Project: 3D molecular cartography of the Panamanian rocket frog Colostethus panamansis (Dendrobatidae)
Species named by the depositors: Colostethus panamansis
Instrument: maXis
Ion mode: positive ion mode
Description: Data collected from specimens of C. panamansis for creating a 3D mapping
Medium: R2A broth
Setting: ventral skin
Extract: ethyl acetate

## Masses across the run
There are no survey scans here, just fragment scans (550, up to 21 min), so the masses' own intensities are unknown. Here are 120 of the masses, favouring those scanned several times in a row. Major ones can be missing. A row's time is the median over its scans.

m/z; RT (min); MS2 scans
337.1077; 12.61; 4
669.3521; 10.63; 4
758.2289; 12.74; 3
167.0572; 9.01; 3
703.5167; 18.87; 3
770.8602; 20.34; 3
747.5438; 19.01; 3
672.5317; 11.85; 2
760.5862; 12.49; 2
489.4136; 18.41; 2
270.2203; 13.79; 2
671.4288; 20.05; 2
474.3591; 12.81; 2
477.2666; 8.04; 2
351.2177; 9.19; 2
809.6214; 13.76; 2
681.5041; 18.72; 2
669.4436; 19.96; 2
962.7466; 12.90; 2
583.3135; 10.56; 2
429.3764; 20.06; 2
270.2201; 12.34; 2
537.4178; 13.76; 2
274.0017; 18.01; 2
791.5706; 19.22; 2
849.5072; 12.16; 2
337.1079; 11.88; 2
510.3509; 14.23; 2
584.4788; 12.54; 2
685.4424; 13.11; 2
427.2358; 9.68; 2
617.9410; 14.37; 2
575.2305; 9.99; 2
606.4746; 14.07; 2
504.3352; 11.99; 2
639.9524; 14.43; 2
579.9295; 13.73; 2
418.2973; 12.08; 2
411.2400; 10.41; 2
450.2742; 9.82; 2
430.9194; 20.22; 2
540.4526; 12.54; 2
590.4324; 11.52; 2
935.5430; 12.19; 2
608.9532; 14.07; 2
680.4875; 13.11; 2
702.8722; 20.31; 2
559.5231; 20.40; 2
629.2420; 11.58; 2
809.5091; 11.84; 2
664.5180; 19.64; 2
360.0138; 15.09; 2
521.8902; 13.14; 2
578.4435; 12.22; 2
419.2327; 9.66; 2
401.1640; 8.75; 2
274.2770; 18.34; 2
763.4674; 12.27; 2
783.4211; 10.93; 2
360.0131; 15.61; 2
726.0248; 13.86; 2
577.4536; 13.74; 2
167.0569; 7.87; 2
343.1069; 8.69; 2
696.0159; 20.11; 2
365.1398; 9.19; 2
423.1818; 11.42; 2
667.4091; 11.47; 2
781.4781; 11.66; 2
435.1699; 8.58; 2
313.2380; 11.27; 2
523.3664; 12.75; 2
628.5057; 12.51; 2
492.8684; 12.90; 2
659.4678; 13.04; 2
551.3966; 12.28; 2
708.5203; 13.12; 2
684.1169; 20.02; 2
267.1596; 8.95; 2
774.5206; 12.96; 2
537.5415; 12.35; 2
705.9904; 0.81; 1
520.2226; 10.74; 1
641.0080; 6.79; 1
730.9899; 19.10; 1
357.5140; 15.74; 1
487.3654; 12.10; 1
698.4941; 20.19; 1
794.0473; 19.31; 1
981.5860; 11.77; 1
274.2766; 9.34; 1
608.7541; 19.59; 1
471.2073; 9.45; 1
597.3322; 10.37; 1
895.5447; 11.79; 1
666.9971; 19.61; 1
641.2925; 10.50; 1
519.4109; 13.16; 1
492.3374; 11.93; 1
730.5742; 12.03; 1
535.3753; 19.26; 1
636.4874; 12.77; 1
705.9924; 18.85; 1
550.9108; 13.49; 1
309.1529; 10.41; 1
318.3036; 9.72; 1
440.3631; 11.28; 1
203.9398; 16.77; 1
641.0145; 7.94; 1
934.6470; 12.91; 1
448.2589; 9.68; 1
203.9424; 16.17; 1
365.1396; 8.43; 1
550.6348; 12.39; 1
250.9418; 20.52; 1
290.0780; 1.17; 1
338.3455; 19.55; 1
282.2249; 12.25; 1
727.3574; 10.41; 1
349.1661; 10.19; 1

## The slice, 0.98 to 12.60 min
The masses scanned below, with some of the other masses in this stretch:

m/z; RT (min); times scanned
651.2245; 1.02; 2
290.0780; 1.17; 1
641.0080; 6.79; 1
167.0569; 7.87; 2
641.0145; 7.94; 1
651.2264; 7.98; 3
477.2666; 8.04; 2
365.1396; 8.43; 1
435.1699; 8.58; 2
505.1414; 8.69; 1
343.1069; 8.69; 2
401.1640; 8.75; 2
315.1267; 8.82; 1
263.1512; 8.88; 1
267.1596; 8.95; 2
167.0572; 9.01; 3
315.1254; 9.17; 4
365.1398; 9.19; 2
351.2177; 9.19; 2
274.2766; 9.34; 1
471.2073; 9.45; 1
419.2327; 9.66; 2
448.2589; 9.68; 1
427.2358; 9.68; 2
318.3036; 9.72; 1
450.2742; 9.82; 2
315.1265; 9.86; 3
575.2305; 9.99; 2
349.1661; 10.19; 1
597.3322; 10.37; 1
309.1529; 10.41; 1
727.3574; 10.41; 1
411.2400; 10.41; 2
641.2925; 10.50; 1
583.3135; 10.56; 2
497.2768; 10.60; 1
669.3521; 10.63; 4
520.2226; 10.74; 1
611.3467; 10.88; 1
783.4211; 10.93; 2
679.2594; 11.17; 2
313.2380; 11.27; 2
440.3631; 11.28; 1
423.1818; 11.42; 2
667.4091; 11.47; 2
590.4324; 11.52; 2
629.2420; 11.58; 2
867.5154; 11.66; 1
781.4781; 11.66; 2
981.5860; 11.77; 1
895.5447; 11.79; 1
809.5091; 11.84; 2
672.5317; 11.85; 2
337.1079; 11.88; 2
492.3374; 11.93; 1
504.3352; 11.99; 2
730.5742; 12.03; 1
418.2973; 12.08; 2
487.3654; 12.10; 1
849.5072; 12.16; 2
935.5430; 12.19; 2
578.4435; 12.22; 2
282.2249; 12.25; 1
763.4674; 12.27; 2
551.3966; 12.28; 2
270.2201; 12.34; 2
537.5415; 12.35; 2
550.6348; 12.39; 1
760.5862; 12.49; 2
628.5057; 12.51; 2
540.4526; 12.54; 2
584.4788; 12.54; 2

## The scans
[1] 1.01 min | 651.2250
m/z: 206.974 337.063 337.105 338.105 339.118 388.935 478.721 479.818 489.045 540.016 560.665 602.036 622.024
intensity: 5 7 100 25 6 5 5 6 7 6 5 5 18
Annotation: Best ion formula, uncertain: C36H36NaO10+. A better scan would help confirm this. Estimated probability 0.81.

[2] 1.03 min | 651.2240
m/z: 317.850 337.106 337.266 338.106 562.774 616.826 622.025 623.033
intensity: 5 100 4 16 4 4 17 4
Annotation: Best ion formula, uncertain: C36H36NaO10+. A better scan would help confirm this. Estimated probability 0.80.

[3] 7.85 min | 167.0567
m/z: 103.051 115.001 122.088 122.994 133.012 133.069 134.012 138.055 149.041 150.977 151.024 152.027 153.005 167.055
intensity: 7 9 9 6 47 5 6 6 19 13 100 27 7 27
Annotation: C5H11O6+; most likely C5H10O6 as [M+H]+. No structure assigned. A better scan would help confirm this. Estimated probability 0.71.
Peak assignments:
115.001 = C4H3O4+
133.012 = C4H5O5+
151.024 = C4H7O6+ (CH4 lost)
167.055 = precursor

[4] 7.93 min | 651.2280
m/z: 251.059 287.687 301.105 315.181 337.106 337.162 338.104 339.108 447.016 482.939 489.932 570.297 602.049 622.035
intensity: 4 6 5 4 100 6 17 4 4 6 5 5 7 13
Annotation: Tentatively Diethylene glycol dibenzoate, O=C(OCCOCCOC(=O)c1ccccc1)c1ccccc1 (C18H18O5, [2M+Na]+). Another ion of the same compound would help confirm this. Estimated probability 0.67.

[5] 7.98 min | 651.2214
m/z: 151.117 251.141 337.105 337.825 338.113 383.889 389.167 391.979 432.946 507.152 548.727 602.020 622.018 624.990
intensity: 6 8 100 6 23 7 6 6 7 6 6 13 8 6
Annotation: Likely Diethylene glycol dibenzoate, O=C(OCCOCCOC(=O)c1ccccc1)c1ccccc1 (C18H18O5, [2M+Na]+). Another ion of the same compound would help confirm this. Estimated probability 0.75.

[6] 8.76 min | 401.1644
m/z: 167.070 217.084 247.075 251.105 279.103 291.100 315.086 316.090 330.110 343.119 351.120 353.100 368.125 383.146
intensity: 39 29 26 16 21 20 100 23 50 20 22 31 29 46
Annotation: C22H25O7+; most likely C22H24O7 as [M+H]+. No structure assigned. A better scan would help confirm this. Estimated probability 0.71.
Peak assignments:
167.070 = C9H11O3+
217.084 = C13H13O3+
251.105 = C17H15O2+
279.103 = C18H15O3+
291.100 = C19H15O3+
315.086 = C17H15O6+ (C5H10O lost)
343.119 = C19H19O6+ (C3H6O lost)
351.120 = C21H19O5+
353.100 = C20H17O6+
383.146 = C22H23O6+ (H2O lost)

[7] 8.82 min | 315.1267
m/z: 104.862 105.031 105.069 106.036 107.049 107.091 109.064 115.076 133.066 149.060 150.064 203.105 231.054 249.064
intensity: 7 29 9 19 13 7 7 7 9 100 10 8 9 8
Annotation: Tentatively Diethylene glycol dibenzoate, O=C(OCCOCCOC(=O)c1ccccc1)c1ccccc1 or a related isomer (C18H18O5, [M+H]+). A better scan would help confirm this. Estimated probability 0.69.
Peak assignments:
105.069 = C8H9+
107.049 = C7H7O+
109.064 = C7H9O+
115.076 = C6H11O2+
133.066 = C9H9O+
149.060 = C9H9O2+
203.105 = C13H15O2+
Possible structures for C18H18O5 [M+H]+ (probability):
Diethylene glycol dibenzoate, O=C(OCCOCCOC(=O)c1ccccc1)c1ccccc1: 31%
something else: 69%

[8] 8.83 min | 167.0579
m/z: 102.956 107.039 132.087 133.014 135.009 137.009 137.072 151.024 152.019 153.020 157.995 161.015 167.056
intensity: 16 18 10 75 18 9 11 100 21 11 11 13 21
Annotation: Tentative formulas, best first: C6H7N4O2+, score 0.19. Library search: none.

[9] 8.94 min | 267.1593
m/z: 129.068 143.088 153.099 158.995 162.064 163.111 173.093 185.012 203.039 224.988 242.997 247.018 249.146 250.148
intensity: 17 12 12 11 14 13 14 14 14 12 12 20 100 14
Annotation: Tentative formulas, best first: C15H23O4+, score 0.51. Under C15H23O4+: assigned ions: 249.146 C15H21O3+, 163.111 C11H15O+, 129.068 C10H9+. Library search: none.

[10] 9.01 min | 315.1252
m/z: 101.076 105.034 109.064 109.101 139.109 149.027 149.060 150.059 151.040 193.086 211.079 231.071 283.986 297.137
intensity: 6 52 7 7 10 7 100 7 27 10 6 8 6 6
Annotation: [M+H]+ of C18H18O5; probably Diethylene glycol dibenzoate, O=C(OCCOCCOC(=O)c1ccccc1)c1ccccc1 or a near isomer. Estimated probability 0.75.
Peak assignments:
105.034 = C7H5O+
109.064 = C7H9O+
109.101 = C8H13+
149.060 = C9H9O2+
151.040 = C8H7O3+
193.086 = C11H13O3+
Possible structures for C18H18O5 [M+H]+ (probability):
Diethylene glycol dibenzoate, O=C(OCCOCCOC(=O)c1ccccc1)c1ccccc1: 43%
something else: 57%

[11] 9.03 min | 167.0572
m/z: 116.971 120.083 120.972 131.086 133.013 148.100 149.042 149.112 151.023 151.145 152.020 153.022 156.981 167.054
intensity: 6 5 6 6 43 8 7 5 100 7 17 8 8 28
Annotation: Best ion formula, uncertain: C5H11O6+. A better scan would help confirm this. Estimated probability 0.73.
Peak assignments:
133.013 = C4H5O5+
151.023 = C4H7O6+ (CH4 lost)
167.054 = precursor

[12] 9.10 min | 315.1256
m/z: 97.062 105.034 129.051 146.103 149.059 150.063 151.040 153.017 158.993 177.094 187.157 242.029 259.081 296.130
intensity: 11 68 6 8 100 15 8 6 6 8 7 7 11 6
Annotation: Tentatively Diethylene glycol dibenzoate, O=C(OCCOCCOC(=O)c1ccccc1)c1ccccc1 or a related isomer (C18H18O5, [M+H]+). Estimated probability 0.65.
Peak assignments:
105.034 = C7H5O+
149.059 = C9H9O2+
151.040 = C8H7O3+
153.017 = C7H5O4+
Possible structures for C18H18O5 [M+H]+ (probability):
Diethylene glycol dibenzoate, O=C(OCCOCCOC(=O)c1ccccc1)c1ccccc1: 43%
something else: 57%

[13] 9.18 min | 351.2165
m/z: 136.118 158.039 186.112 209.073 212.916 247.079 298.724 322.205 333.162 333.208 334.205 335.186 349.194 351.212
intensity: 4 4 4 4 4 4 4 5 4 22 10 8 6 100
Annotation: Best ion formula, uncertain: C20H31O5+. A better scan would help confirm this.

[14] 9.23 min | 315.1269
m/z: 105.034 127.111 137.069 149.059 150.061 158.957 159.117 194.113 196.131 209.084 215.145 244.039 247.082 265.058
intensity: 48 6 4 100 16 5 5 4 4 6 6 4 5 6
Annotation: [M+H]+ of C18H18O5; probably Diethylene glycol dibenzoate, O=C(OCCOCCOC(=O)c1ccccc1)c1ccccc1 or a near isomer. Estimated probability 0.84.
Peak assignments:
105.034 = C7H5O+
149.059 = C9H9O2+
159.117 = C12H15+
215.145 = C15H19O+ (C3O4 lost)
Possible structures for C18H18O5 [M+H]+ (probability):
Diethylene glycol dibenzoate, O=C(OCCOCCOC(=O)c1ccccc1)c1ccccc1: 42%
something else: 58%

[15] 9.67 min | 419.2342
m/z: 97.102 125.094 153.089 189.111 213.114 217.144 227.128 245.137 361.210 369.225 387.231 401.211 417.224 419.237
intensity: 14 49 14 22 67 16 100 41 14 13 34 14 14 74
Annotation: Low-mass fragments fit 97.102 C7H13+. No confident formula. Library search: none.

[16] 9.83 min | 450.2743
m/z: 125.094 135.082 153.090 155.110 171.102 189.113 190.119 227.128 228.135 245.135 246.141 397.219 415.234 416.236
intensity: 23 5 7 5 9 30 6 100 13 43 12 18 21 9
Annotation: Best ion formula, uncertain: C21H40NO9+.
Peak assignments:
125.094 = C8H13O+
135.082 = C9H11O+
153.090 = C9H13O2+
171.102 = C9H15O3+
189.113 = C9H17O4+
227.128 = C12H19O4+
245.135 = C19H17+
397.219 = C21H33O7+ (2 H2O + NH3 lost)
415.234 = C21H35O8+ (H2O + NH3 lost)

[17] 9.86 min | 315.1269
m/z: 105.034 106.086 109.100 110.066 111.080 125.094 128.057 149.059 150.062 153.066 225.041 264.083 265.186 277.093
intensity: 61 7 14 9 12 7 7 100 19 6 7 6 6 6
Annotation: Tentatively Diethylene glycol dibenzoate, O=C(OCCOCCOC(=O)c1ccccc1)c1ccccc1 (C18H18O5, [M+H]+). A better scan would help confirm this. Estimated probability 0.55.
Peak assignments:
105.034 = C7H5O+
109.100 = C8H13+
111.080 = C7H11O+
125.094 = C8H13O+
149.059 = C9H9O2+
Possible structures for C18H18O5 [M+H]+ (probability):
Diethylene glycol dibenzoate, O=C(OCCOCCOC(=O)c1ccccc1)c1ccccc1: 55%
something else: 45%

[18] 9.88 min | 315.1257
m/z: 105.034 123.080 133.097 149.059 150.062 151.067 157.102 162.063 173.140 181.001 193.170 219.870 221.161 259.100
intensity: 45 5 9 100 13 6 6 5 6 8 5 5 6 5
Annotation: Tentatively Diethylene glycol dibenzoate, O=C(OCCOCCOC(=O)c1ccccc1)c1ccccc1 or a related isomer (C18H18O5, [M+H]+). Estimated probability 0.58.
Peak assignments:
105.034 = C7H5O+
123.080 = C8H11O+
149.059 = C9H9O2+
157.102 = C12H13+
Possible structures for C18H18O5 [M+H]+ (probability):
Diethylene glycol dibenzoate, O=C(OCCOCCOC(=O)c1ccccc1)c1ccccc1: 43%
something else: 57%

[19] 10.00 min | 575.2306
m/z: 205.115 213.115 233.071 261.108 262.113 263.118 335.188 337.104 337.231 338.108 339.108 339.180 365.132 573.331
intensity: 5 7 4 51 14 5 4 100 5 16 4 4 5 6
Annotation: Best ion formula, uncertain: C31H36NaO9+. Estimated probability 0.60.
Peak assignments:
261.108 = C13H18NaO4+

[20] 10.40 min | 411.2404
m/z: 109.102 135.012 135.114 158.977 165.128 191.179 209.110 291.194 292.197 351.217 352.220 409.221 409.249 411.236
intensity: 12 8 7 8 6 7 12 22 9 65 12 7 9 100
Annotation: Mass differences fit C2H4O2 to 351.217. Low-mass fragments fit 109.102 C8H13+. No confident formula. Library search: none.

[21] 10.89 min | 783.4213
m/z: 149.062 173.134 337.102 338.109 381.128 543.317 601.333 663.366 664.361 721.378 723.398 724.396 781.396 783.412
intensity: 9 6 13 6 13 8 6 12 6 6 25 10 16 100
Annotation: Mass differences fit C2H4O2 to 723.398. No confident formula. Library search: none.

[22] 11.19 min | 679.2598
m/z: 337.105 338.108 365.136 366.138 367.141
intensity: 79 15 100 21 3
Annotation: Tentative formulas, best first: C33H43O15+, score 0.40. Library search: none.

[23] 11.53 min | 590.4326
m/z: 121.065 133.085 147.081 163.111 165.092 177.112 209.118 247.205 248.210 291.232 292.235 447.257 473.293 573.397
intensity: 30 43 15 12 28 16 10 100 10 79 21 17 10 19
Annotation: Tentatively CCCCCCCCCc1ccc(OCCOCCOCCOCCOCCOCCOCCOCCO)cc1 or a related isomer (C31H56O9, [M+NH4]+). Estimated probability 0.52. Likely class: Benzene and substituted derivatives.
Peak assignments:
121.065 = C8H9O+
147.081 = C10H11O+
163.111 = C11H15O+
165.092 = C10H13O2+
209.118 = C12H17O3+
247.205 = C17H27O+
291.232 = C19H31O2+
447.257 = C22H39O9+
573.397 = C31H57O9+ (NH3 lost)
Possible structures for C31H56O9 [M+NH4]+ (probability):
CCCCCCC(C)(C)c1ccc(OCCOCCOCCOCCOCCOCCOCCOCCO)cc1: 19%
CCCCCCCCCc1ccc(OCCOCCOCCOCCOCCOCCOCCOCCO)cc1: 19%
something else: 62%

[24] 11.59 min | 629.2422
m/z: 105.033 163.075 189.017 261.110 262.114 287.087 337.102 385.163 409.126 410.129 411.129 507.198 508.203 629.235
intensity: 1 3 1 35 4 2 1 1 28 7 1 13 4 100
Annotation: Best ion formula, uncertain: C34H38NaO10+. Estimated probability 0.65.

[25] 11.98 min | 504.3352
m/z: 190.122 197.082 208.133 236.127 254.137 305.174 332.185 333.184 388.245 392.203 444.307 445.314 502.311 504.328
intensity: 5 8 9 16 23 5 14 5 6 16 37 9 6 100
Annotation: Best ion formula, uncertain: C27H47NNaO6+. A better scan would help confirm this. Estimated probability 0.67.
Peak assignments:
197.082 = C10H13O4+
332.185 = C17H27NNaO4+
388.245 = C21H35NNaO4+
392.203 = C19H31NNaO6+
444.307 = C25H43NNaO4+ (C2H4O2 lost)
504.328 = precursor

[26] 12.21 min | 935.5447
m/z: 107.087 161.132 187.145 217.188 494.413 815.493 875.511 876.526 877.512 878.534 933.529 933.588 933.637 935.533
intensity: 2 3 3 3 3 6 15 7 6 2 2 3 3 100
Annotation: Low-mass fragments fit 107.087 C8H11+. No confident formula. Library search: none.

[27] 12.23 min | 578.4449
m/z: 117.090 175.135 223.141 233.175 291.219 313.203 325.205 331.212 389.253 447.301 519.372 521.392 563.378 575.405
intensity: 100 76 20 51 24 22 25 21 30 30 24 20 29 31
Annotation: Mass differences fit C3H9N to 519.372. Tentative formulas, best first: C34H60NO6+, score 0.23. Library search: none.

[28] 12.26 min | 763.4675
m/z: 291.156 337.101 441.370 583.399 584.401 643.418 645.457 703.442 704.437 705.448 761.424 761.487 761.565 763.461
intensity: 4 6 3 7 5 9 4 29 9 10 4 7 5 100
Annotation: Mass differences fit C2H4O2 to 703.442, C6H12O6 to 583.399. No confident formula. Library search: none.

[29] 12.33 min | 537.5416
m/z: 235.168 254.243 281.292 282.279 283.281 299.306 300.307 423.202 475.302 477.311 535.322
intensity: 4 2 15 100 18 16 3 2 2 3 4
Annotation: Tentatively N-[2-(hexadecanoylamino)ethyl]hexadecanamide, CCCCCCCCCCCCCCCC(=O)NCCNC(=O)CCCCCCCCCCCCCCC or a related isomer (C34H68N2O2, [M+H]+). Estimated probability 0.67. Likely class: Fatty Acyls.
Peak assignments:
281.292 = C18H37N2+
282.279 = C18H36NO+
299.306 = C18H39N2O+

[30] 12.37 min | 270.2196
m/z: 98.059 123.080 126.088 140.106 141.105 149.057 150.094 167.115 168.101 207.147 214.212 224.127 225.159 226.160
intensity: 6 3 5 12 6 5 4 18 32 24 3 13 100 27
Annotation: C14H28N3O2+; most likely C14H27N3O2 as [M+H]+. No structure assigned. Estimated probability 0.86.
Peak assignments:
98.059 = C5H8NO+
140.106 = C8H14NO+
168.101 = C9H14NO2+
207.147 = C12H19N2O+
225.159 = C12H21N2O2+ (C2H7N lost)

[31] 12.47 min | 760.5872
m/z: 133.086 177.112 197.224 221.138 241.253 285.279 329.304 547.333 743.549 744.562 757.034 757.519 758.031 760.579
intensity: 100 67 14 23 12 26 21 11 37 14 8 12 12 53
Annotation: Tentatively CCCCCCCCCCCCCCOCCOCCOCCOCCOCCOCCOCCOCCOCCOCCOCCOCCO or a related isomer (C38H78O13, [M+NH4]+). Estimated probability 0.51. Likely class: Organooxygen compounds.
Peak assignments:
133.086 = C6H13O3+
177.112 = C8H17O4+
197.224 = C14H29+
221.138 = C10H21O5+
241.253 = C16H33O+
285.279 = C18H37O2+
329.304 = C20H41O3+
547.333 = C24H51O13+
743.549 = C38H79O13+ (NH3 lost)
760.579 = precursor
Possible structures for C38H78O13 [M+NH4]+ (probability):
CCCCCCCCCCCCCCOCCOCCOCCOCCOCCOCCOCCOCCOCCOCCOCCOCCO: 38%
something else: 62%

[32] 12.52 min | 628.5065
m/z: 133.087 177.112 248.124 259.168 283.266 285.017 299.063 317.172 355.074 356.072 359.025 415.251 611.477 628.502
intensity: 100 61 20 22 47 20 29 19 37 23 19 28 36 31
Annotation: C32H70NO10+; most likely C32H66O10 as [M+NH4]+. No structure assigned. A better scan would help confirm this. Estimated probability 0.74.
Peak assignments:
133.087 = C6H13O3+
177.112 = C8H17O4+
259.168 = C17H23O2+
283.266 = C18H35O2+
415.251 = C18H39O10+
611.477 = C32H67O10+ (NH3 lost)
628.502 = precursor
Possible structures for C32H66O10 [M+NH4]+ (probability):
CCCCCCCCCCCCCCOCCOCCOCCOCCOCCOCCOCCOCCOCCO: 35%
something else: 65%

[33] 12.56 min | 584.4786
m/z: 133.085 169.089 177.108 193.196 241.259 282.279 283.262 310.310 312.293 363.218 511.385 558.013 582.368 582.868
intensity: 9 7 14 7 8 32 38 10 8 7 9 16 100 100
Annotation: Best ion formula, uncertain: C30H66NO9+. A better scan would help confirm this. Some main peaks are unassigned, so the spectrum may be mixed.

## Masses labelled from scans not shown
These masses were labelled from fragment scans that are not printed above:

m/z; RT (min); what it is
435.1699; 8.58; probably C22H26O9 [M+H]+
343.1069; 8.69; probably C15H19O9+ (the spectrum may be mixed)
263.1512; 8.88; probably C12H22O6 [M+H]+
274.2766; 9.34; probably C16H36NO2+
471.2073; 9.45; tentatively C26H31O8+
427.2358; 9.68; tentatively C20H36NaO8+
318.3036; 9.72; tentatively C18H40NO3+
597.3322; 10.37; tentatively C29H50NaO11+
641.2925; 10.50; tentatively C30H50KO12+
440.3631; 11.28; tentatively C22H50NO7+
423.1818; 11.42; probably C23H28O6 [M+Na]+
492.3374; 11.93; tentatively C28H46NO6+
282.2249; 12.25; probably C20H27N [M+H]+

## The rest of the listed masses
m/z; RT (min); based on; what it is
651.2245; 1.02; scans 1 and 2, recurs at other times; tentatively C36H36NaO10+ (perhaps background, or a peak's tail)
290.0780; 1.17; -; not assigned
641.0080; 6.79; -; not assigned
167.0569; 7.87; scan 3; probably C5H10O6 [M+H]+
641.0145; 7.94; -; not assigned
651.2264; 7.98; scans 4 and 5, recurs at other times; likely Diethylene glycol dibenzoate, C18H18O5 [2M+Na]+, usually a lab contaminant (perhaps background, or a peak's tail)
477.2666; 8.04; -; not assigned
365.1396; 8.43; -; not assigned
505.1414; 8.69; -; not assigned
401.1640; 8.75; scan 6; probably C22H24O7 [M+H]+
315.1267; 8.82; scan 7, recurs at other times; tentatively Diethylene glycol dibenzoate or an isomer, C18H18O5 [M+H]+, usually a lab contaminant (perhaps background, or a peak's tail)
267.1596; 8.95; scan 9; not assigned
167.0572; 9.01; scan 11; tentatively C5H11O6+
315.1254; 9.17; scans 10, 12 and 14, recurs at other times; likely Diethylene glycol dibenzoate or an isomer, C18H18O5 [M+H]+, usually a lab contaminant (perhaps background, or a peak's tail)
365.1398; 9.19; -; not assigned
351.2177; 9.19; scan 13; tentatively C20H31O5+
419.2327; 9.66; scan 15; not assigned
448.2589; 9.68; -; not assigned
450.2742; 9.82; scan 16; tentatively C21H40NO9+
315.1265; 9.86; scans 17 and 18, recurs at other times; tentatively Diethylene glycol dibenzoate, C18H18O5 [M+H]+, usually a lab contaminant (perhaps background, or a peak's tail)
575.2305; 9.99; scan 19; tentatively C31H36NaO9+
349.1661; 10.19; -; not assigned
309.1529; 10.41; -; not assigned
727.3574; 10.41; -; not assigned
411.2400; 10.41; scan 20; not assigned
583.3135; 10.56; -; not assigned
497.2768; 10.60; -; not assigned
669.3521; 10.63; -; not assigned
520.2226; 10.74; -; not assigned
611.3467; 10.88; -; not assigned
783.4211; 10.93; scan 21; not assigned
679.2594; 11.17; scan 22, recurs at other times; not assigned (perhaps background, or a peak's tail)
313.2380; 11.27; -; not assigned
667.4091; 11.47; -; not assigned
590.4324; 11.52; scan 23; tentatively CCCCCCCCCc1ccc(OCCOCCOCCOCCOCCOCCOCCOCCO)cc1 or an isomer, C31H56O9 [M+NH4]+, usually a lab contaminant
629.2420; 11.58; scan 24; tentatively C34H38NaO10+
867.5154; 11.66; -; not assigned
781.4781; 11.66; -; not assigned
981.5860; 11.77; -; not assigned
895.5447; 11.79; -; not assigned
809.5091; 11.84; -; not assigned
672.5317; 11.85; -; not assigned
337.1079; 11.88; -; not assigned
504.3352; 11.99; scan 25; tentatively C27H47NNaO6+
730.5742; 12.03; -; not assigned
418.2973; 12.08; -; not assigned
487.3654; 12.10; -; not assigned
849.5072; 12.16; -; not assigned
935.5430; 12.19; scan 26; not assigned
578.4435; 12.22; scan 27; not assigned
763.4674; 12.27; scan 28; not assigned
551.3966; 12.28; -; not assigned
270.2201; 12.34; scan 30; probably C14H27N3O2 [M+H]+
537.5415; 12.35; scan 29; tentatively N-[2-(hexadecanoylamino)ethyl]hexadecanamide or an isomer, C34H68N2O2 [M+H]+, usually a lab contaminant
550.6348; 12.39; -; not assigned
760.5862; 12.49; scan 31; tentatively CCCCCCCCCCCCCCOCCOCCOCCOCCOCCOCCOCCOCCOCCOCCOCCOCCO or an isomer, C38H78O13 [M+NH4]+, usually a lab contaminant
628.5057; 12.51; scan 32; probably C32H66O10 [M+NH4]+
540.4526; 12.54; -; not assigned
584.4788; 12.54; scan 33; tentatively C30H66NO9+ (the spectrum may be mixed)